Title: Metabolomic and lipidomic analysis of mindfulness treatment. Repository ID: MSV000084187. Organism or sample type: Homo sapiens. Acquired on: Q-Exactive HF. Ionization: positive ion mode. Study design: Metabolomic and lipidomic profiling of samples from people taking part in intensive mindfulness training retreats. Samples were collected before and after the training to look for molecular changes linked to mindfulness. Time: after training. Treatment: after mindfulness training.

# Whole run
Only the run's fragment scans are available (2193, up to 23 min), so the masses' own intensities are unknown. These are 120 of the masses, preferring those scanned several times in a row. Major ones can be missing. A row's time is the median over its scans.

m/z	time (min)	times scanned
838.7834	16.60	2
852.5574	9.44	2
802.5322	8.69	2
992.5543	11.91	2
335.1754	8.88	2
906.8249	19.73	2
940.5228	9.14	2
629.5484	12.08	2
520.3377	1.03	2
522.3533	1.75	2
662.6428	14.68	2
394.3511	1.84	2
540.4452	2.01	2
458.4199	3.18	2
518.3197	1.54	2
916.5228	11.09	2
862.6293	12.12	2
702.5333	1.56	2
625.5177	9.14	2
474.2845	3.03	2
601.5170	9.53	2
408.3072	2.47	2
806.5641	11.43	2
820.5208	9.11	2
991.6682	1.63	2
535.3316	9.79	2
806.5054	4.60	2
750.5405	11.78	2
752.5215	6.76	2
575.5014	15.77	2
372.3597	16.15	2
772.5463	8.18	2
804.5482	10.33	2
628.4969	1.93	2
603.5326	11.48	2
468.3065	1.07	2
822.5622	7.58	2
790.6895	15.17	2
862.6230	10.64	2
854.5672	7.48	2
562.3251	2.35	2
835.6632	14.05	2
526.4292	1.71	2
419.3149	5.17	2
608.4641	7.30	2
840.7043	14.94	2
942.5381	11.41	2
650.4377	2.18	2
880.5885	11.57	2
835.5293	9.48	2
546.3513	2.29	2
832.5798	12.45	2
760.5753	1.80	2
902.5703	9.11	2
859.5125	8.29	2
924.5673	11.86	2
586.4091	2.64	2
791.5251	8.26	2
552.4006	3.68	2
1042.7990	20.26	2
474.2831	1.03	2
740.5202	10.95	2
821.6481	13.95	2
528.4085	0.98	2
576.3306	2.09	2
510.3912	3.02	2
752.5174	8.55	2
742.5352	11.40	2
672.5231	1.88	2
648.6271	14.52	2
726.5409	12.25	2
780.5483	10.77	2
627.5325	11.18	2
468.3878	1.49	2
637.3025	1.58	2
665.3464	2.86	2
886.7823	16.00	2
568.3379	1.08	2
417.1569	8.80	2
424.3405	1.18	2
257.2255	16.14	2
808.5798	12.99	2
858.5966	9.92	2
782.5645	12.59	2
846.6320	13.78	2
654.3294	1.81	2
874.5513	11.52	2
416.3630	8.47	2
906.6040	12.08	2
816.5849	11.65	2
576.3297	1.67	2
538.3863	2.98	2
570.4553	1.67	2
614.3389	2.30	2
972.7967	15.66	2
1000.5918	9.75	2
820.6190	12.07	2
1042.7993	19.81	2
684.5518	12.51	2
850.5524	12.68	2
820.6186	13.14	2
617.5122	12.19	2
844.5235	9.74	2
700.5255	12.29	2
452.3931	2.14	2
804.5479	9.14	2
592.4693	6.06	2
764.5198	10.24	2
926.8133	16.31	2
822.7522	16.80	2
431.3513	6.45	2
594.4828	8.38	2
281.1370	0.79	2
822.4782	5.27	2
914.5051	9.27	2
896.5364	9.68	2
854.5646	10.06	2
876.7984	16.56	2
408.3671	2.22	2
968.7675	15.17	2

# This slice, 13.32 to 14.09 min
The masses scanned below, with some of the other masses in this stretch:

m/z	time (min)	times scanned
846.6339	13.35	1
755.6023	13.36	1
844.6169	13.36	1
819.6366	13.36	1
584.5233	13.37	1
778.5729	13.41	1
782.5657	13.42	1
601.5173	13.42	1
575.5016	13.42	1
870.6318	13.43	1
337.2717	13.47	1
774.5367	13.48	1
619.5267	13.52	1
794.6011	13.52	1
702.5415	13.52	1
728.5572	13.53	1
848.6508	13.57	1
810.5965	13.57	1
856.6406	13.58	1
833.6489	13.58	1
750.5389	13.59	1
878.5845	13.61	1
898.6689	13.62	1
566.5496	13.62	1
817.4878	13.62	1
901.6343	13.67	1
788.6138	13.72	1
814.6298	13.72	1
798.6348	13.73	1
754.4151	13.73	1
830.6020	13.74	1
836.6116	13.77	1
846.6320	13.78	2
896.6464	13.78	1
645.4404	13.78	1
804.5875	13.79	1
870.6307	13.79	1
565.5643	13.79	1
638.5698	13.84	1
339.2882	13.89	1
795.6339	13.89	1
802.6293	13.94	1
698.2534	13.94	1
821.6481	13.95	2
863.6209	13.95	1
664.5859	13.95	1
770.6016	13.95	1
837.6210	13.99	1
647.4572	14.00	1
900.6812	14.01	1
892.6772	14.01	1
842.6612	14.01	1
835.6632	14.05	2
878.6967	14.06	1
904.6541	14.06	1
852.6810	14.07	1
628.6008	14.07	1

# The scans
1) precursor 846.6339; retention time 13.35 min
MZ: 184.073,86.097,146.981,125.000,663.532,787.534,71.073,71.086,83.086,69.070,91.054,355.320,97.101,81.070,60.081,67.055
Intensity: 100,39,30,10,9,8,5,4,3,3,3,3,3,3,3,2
Tentative composition C48H90NNaO7P+. Another ion of the same compound would help confirm this.
Peak assignments: 146.981 C2H5NaO4P+; 86.097 C5H12N+

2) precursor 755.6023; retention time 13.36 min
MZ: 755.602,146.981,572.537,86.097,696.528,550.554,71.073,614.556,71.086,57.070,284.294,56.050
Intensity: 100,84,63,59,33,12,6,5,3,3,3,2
Ion C41H85N2NaO6P+, likely [M+Na]+ of C41H85N2O6P; structure open. Likely class: Sphingolipids.
Peak assignments: 755.602 C41H85N2NaO6P+ precursor; 696.528 C38H76NNaO6P+ loss of C3H9N; 572.537 C36H71NNaO2+; 550.554 C36H72NO2+; 146.981 C2H5NaO4P+; 86.097 C5H12N+

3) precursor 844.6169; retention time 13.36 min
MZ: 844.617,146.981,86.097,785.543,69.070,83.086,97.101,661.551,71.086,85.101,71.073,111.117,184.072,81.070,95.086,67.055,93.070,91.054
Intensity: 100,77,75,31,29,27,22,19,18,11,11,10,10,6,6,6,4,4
Low-mass fragments fit 111.117 C8H15+, 97.101 C7H13+, 95.086 C7H11+, 93.070 C7H9+, 91.054 C7H7+, 86.097 C5H12N+, 85.101 C6H13+, 83.086 C6H11+, 81.070 C6H9+, 71.086 C5H11+, 69.070 C5H9+, 67.055 C5H7+. No formula scored well. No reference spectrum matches.

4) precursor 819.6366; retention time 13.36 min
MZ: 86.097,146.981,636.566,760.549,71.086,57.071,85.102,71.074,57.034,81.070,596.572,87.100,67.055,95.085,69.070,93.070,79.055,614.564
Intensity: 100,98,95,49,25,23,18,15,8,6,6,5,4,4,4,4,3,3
Low-mass fragments fit 86.097 C5H12N+, 85.102 C6H13+, 81.070 C6H9+, 71.086 C5H11+, 57.071 C4H9+, 57.034 C3H5O+. No formula scored well. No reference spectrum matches. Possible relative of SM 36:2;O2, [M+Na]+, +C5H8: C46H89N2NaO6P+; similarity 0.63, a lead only.

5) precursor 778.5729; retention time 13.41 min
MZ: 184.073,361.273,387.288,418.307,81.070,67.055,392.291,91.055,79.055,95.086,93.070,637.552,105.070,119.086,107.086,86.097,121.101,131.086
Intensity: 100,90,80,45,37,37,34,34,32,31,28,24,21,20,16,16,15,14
Ion formula C45H81NO7P+; adduct and structure open. Likely class: Glycerophospholipids.
Peak assignments: 418.307 C22H45NO4P+; 392.291 C20H43NO4P+; 387.288 C25H39O3+; 361.273 C23H37O3+; 184.073 C5H15NO4P+; 131.086 C10H11+; 121.101 C9H13+; 119.086 C9H11+; 107.086 C8H11+; 105.070 C8H9+; 95.086 C7H11+; 93.070 C7H9+; 91.055 C7H7+; 86.097 C5H12N+; 81.070 C6H9+; 79.055 C6H7+; 67.055 C5H7+

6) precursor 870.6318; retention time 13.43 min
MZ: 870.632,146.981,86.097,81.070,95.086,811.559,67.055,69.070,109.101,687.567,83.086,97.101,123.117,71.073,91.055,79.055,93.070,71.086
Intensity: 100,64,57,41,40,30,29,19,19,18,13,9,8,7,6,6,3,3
Probably PC O-42:6, C50H90NO7P, as [M+Na]+. Another ion of the same compound would help confirm this.
Peak assignments: 870.632 C50H90NNaO7P+ precursor; 811.559 C47H81NaO7P+ loss of C3H9N; 146.981 C2H5NaO4P+; 123.117 C9H15+; 109.101 C8H13+; 97.101 C7H13+; 95.086 C7H11+; 93.070 C7H9+; 91.055 C7H7+; 86.097 C5H12N+; 83.086 C6H11+; 81.070 C6H9+; 79.055 C6H7+; 71.086 C5H11+; 69.070 C5H9+; 67.055 C5H7+

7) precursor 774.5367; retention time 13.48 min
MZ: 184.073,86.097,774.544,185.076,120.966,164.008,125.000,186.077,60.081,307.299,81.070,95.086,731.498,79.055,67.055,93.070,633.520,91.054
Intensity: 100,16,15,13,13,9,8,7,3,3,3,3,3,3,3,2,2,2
Tentative composition C43H78NNaO7P+. Another ion of the same compound would help confirm this.
Peak assignments: 774.544 C43H78NNaO7P+ precursor; 164.008 C2H8NNaO4P+; 86.097 C5H12N+

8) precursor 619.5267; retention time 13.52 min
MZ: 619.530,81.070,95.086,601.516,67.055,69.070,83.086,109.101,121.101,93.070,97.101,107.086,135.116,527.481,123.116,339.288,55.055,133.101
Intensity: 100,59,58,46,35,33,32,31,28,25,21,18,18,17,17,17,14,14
Ion C39H71O5+, likely [M+H]+ of C39H70O5; structure open.
Peak assignments: 619.530 C39H71O5+ precursor; 527.481 C36H63O2+ loss of C3H8O3; 135.116 C10H15+; 133.101 C10H13+; 123.116 C9H15+; 121.101 C9H13+; 109.101 C8H13+; 107.086 C8H11+; 97.101 C7H13+; 95.086 C7H11+; 93.070 C7H9+; 83.086 C6H11+; 81.070 C6H9+; 69.070 C5H9+; 67.055 C5H7+; 55.055 C4H7+

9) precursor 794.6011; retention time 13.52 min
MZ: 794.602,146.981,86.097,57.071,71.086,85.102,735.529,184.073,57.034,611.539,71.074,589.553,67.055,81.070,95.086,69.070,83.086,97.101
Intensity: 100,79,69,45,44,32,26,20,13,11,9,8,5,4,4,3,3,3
Neutral losses: C3H9N to 735.529. Low-mass fragments fit 86.097 C5H12N+, 85.102 C6H13+, 81.070 C6H9+, 71.086 C5H11+, 67.055 C5H7+, 57.071 C4H9+, 57.034 C3H5O+. No formula scored well. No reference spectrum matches. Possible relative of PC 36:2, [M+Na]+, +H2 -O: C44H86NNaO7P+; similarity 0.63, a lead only.

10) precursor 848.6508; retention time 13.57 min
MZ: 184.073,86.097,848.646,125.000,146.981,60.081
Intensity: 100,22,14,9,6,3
Ion C50H91NO7P+, likely [M+H]+ of C50H90NO7P; structure open.
Peak assignments: 848.646 C50H91NO7P+ precursor; 184.073 C5H15NO4P+; 125.000 C2H6O4P+; 86.097 C5H12N+

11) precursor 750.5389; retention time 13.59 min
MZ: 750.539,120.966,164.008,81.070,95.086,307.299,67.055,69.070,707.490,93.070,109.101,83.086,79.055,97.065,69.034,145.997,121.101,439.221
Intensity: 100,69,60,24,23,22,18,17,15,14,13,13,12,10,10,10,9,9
Ion formula C41H78NNaO7P+; adduct and structure open. Likely class: Glycerophospholipids.
Peak assignments: 750.539 C41H78NNaO7P+ precursor; 439.221 C21H37NaO6P+; 307.299 C21H39O+; 164.008 C2H8NNaO4P+; 145.997 C2H6NNaO3P+; 121.101 C9H13+; 109.101 C8H13+; 97.065 C6H9O+; 95.086 C7H11+; 93.070 C7H9+; 83.086 C6H11+; 81.070 C6H9+; 79.055 C6H7+; 69.070 C5H9+; 69.034 C4H5O+; 67.055 C5H7+

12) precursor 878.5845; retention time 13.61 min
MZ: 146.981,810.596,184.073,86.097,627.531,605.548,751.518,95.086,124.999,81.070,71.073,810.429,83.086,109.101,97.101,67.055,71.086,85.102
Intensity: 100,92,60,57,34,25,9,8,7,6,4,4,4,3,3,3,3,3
Low-mass fragments fit 95.086 C7H11+, 86.097 C5H12N+, 81.070 C6H9+. No formula scored well. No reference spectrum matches.

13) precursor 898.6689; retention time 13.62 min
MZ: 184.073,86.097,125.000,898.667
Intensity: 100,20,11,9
Ion C54H93NO7P+, likely [M+H-H2O]+ of C54H94NO8P; structure open.
Peak assignments: 898.667 C54H93NO7P+ precursor; 184.073 C5H15NO4P+; 125.000 C2H6O4P+; 86.097 C5H12N+

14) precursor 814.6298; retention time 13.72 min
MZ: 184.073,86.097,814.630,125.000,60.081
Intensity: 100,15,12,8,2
[M+H]+ of PC 38:2, C46H88NO8P (rule-based lipid annotation).
Peak assignments: 814.630 C46H89NO8P+ precursor; 184.073 C5H15NO4P+; 125.000 C2H6O4P+; 86.097 C5H12N+

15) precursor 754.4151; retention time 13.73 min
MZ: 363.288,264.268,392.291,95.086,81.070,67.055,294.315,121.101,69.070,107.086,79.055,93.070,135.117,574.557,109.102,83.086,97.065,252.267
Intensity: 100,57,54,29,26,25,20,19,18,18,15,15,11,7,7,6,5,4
Low-mass fragments fit 135.117 C10H15+, 121.101 C9H13+, 109.102 C8H13+, 107.086 C8H11+, 97.065 C6H9O+, 95.086 C7H11+, 93.070 C7H9+, 83.086 C6H11+, 81.070 C6H9+, 79.055 C6H7+, 69.070 C5H9+, 67.055 C5H7+. No formula scored well. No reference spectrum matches.

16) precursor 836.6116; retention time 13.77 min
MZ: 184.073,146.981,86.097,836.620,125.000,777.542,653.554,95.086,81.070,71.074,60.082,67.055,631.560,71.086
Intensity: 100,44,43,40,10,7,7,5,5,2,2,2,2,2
Appears at about the same time as scan 14, and the two masses fit one molecule, C46H88NO8P, as [M+H]+ there and [M+Na]+ here. So this ion is probably C46H88NNaO8P+.
Peak assignments: 836.620 C46H88NNaO8P+ precursor; 777.542 C43H79NaO8P+ loss of C3H9N; 146.981 C2H5NaO4P+; 95.086 C7H11+; 86.097 C5H12N+; 81.070 C6H9+

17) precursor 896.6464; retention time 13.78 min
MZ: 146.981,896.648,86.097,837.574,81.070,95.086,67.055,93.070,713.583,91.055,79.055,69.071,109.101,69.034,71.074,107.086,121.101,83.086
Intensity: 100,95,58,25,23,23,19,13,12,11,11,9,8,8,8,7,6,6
Probably PC O-44:7, C52H92NO7P, as [M+Na]+. Another ion of the same compound would help confirm this.
Peak assignments: 896.648 C52H92NNaO7P+ precursor; 146.981 C2H5NaO4P+; 121.101 C9H13+; 109.101 C8H13+; 107.086 C8H11+; 95.086 C7H11+; 93.070 C7H9+; 91.055 C7H7+; 86.097 C5H12N+; 83.086 C6H11+; 81.070 C6H9+; 79.055 C6H7+; 69.071 C5H9+; 69.034 C4H5O+; 67.055 C5H7+

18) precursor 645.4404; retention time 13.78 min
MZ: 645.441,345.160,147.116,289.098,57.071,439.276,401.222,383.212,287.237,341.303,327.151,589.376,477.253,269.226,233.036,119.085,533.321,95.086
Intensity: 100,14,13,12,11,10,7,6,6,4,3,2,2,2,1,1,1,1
Low-mass fragments fit 147.116 C11H15+, 119.085 C9H11+, 95.086 C7H11+, 57.071 C4H9+. No formula scored well. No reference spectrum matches.

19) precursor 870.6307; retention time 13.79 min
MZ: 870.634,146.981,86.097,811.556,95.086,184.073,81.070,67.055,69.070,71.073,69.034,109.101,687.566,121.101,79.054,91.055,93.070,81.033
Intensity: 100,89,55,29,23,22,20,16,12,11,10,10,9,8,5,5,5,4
Probably PC O-42:6, C50H90NO7P, as [M+Na]+. Another ion of the same compound would help confirm this.
Peak assignments: 870.634 C50H90NNaO7P+ precursor; 146.981 C2H5NaO4P+; 121.101 C9H13+; 109.101 C8H13+; 95.086 C7H11+; 93.070 C7H9+; 91.055 C7H7+; 86.097 C5H12N+; 81.070 C6H9+; 81.033 C5H5O+; 79.054 C6H7+; 69.070 C5H9+; 69.034 C4H5O+; 67.055 C5H7+

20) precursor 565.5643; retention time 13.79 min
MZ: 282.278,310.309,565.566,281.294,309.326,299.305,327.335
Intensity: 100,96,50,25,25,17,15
[M+H]+ of C36H72N2O2; probably N-[2-(hexadecanoylamino)ethyl]octadecanamide, CCCCCCCCCCCCCCCCCC(=O)NCCNC(=O)CCCCCCCCCCCCCCC or a near isomer. Likely class: Fatty Acyls.
Peak assignments: 565.566 C36H73N2O2+ precursor; 309.326 C20H41N2+; 299.305 C18H39N2O+; 282.278 C18H36NO+; 281.294 C18H37N2+

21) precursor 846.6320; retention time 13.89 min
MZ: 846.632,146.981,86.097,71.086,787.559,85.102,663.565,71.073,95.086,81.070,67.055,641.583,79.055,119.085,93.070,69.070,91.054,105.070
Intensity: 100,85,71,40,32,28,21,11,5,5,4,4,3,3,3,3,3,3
Tentative composition C48H90NNaO7P+.
Peak assignments: 846.632 C48H90NNaO7P+ precursor; 787.559 C45H81NaO7P+ loss of C3H9N; 641.583 C41H78NaO3+; 146.981 C2H5NaO4P+; 95.086 C7H11+; 86.097 C5H12N+; 85.102 C6H13+; 81.070 C6H9+; 71.086 C5H11+; 67.055 C5H7+

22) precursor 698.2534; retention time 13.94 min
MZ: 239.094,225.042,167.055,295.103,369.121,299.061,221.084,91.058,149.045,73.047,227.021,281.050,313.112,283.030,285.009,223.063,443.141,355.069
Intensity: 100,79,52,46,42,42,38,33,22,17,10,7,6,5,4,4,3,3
Likely siloxane background ion.

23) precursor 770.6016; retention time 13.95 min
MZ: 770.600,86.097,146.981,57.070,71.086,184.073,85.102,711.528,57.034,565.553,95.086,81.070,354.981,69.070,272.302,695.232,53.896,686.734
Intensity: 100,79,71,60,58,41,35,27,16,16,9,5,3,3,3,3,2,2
Ion C42H86NNaO7P+, likely [M+Na]+ of C42H86NO7P; structure open. Likely class: Glycerophospholipids.
Peak assignments: 770.600 C42H86NNaO7P+ precursor; 711.528 C39H77NaO7P+ loss of C3H9N; 146.981 C2H5NaO4P+; 95.086 C7H11+; 86.097 C5H12N+; 85.102 C6H13+; 81.070 C6H9+; 71.086 C5H11+; 57.070 C4H9+; 57.034 C3H5O+

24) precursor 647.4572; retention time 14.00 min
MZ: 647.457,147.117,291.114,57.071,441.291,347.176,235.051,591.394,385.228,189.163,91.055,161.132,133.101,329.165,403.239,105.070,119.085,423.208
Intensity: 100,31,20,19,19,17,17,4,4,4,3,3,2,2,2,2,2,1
[M+H]+ of C42H63O3P; best candidate, uncertain: Irgafos 168, CC(C)(C)c1ccc(OP(Oc2ccc(C(C)(C)C)cc2C(C)(C)C)Oc2ccc(C(C)(C)C)cc2C(C)(C)C)c(C(C)(C)C)c1. Likely class: Benzene and substituted derivatives.
Peak assignments: 647.457 C42H64O3P+ precursor; 591.394 C38H56O3P+ loss of C4H8; 423.208 C26H32O3P+; 403.239 C24H36O3P+; 347.176 C20H28O3P+; 291.114 C16H20O3P+; 235.051 C12H12O3P+; 189.163 C14H21+; 161.132 C12H17+; 147.117 C11H15+; 133.101 C10H13+; 119.085 C9H11+; 105.070 C8H9+; 91.055 C7H7+; 57.071 C4H9+
Chance of each structure for C42H63O3P [M+H]+: Irgafos 168, CC(C)(C)c1ccc(OP(Oc2ccc(C(C)(C)C)cc2C(C)(C)C)Oc2ccc(C(C)(C)C)cc2C(C)(C)C)c(C(C)(C)C)c1, p=51%; tris(3,5-ditert-butylphenyl) phosphite, CC(C)(C)c1cc(OP(Oc2cc(C(C)(C)C)cc(C(C)(C)C)c2)Oc2cc(C(C)(C)C)cc(C(C)(C)C)c2)cc(C(C)(C)C)c1, p=7%; not listed, p=42%

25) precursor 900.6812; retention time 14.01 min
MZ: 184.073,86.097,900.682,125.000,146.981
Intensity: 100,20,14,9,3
Tentative composition C52H96NNaO7P+. Another ion of the same compound would help confirm this.
Peak assignments: 900.682 C52H96NNaO7P+ precursor; 86.097 C5H12N+

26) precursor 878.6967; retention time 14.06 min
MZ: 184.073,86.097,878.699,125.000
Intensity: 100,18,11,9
Level 3: PC O-44:5 | C52H96NO7P | [M+H]+. Sum composition; the individual chains are not resolved.
Peak assignments: 878.699 C52H97NO7P+ precursor; 184.073 C5H15NO4P+; 125.000 C2H6O4P+; 86.097 C5H12N+

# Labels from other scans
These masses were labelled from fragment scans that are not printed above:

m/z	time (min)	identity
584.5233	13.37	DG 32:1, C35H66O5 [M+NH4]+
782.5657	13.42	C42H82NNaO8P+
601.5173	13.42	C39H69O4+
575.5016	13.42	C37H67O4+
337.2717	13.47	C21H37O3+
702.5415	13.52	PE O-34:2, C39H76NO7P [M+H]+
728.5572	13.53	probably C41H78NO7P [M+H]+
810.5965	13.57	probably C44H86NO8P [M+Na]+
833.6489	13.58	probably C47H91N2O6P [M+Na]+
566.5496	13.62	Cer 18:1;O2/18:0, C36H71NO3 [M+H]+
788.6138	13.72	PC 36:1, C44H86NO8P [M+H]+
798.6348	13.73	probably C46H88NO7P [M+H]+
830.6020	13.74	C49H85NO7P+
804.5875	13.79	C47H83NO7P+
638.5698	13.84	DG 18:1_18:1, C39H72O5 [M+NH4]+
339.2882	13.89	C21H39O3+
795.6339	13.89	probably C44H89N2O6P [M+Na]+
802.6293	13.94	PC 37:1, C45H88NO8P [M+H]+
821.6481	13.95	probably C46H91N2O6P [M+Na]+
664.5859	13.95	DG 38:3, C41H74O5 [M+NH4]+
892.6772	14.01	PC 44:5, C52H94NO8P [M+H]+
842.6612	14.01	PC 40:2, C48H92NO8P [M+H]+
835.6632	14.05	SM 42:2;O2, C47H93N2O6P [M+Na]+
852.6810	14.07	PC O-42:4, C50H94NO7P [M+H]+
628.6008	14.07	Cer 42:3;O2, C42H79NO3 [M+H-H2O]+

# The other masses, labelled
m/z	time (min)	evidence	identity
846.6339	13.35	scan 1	tentatively C48H90NNaO7P+
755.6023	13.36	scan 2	probably C41H85N2O6P [M+Na]+
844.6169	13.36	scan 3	unknown
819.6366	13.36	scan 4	unknown
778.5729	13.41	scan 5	C45H81NO7P+
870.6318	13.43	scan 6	likely PC O-42:6, C50H90NO7P [M+Na]+
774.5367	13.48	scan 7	tentatively C43H78NNaO7P+
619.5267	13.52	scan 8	probably C39H70O5 [M+H]+
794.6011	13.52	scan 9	unknown
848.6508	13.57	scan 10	probably C50H90NO7P [M+H]+
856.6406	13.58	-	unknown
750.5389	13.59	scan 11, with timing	probably [M+Na]+ of the molecule that gives 728.5572 (C41H78NO7P)
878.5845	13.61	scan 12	unknown
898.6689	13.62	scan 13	probably C54H94NO8P [M+H-H2O]+
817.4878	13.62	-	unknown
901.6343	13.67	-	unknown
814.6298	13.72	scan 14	PC 38:2, C46H88NO8P [M+H]+
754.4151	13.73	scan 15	unknown
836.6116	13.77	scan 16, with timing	probably [M+Na]+ of the molecule that gives 814.6298 (PC 38:2)
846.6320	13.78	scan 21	tentatively C48H90NNaO7P+
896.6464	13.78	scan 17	likely PC O-44:7, C52H92NO7P [M+Na]+
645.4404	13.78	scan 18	unknown
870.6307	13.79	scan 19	likely PC O-42:6, C50H90NO7P [M+Na]+
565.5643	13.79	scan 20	likely N-[2-(hexadecanoylamino)ethyl]octadecanamide or an isomer, C36H72N2O2 [M+H]+, usually a lab contaminant
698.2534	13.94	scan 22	probably a siloxane background ion
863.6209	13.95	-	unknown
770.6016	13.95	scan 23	probably C42H86NO7P [M+Na]+
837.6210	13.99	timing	probably [M+K]+ of the molecule that gives 821.6481 (C46H91N2O6P)
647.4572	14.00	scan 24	tentatively Irgafos 168, C42H63O3P [M+H]+, usually a lab contaminant
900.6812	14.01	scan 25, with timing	probably [M+Na]+ of the molecule that gives 878.6967 (PC O-44:5)
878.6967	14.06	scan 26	PC O-44:5, C52H96NO7P [M+H]+
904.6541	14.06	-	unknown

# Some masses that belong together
- At 13.53 min, 2 masses probably come from one molecule, C41H78NO7P: 728.5572 [M+H]+ and 750.5389 [M+Na]+.
- At 13.72 min, 2 masses probably come from one molecule, PC 38:2 (C46H88NO8P): 814.6298 [M+H]+ and 836.6116 [M+Na]+.
- At 13.95 min, 2 masses probably come from one molecule, C46H91N2O6P: 821.6481 [M+Na]+ and 837.6210 [M+K]+.
- At 14.06 min, 2 masses probably come from one molecule, PC O-44:5 (C52H96NO7P): 878.6967 [M+H]+ and 900.6812 [M+Na]+.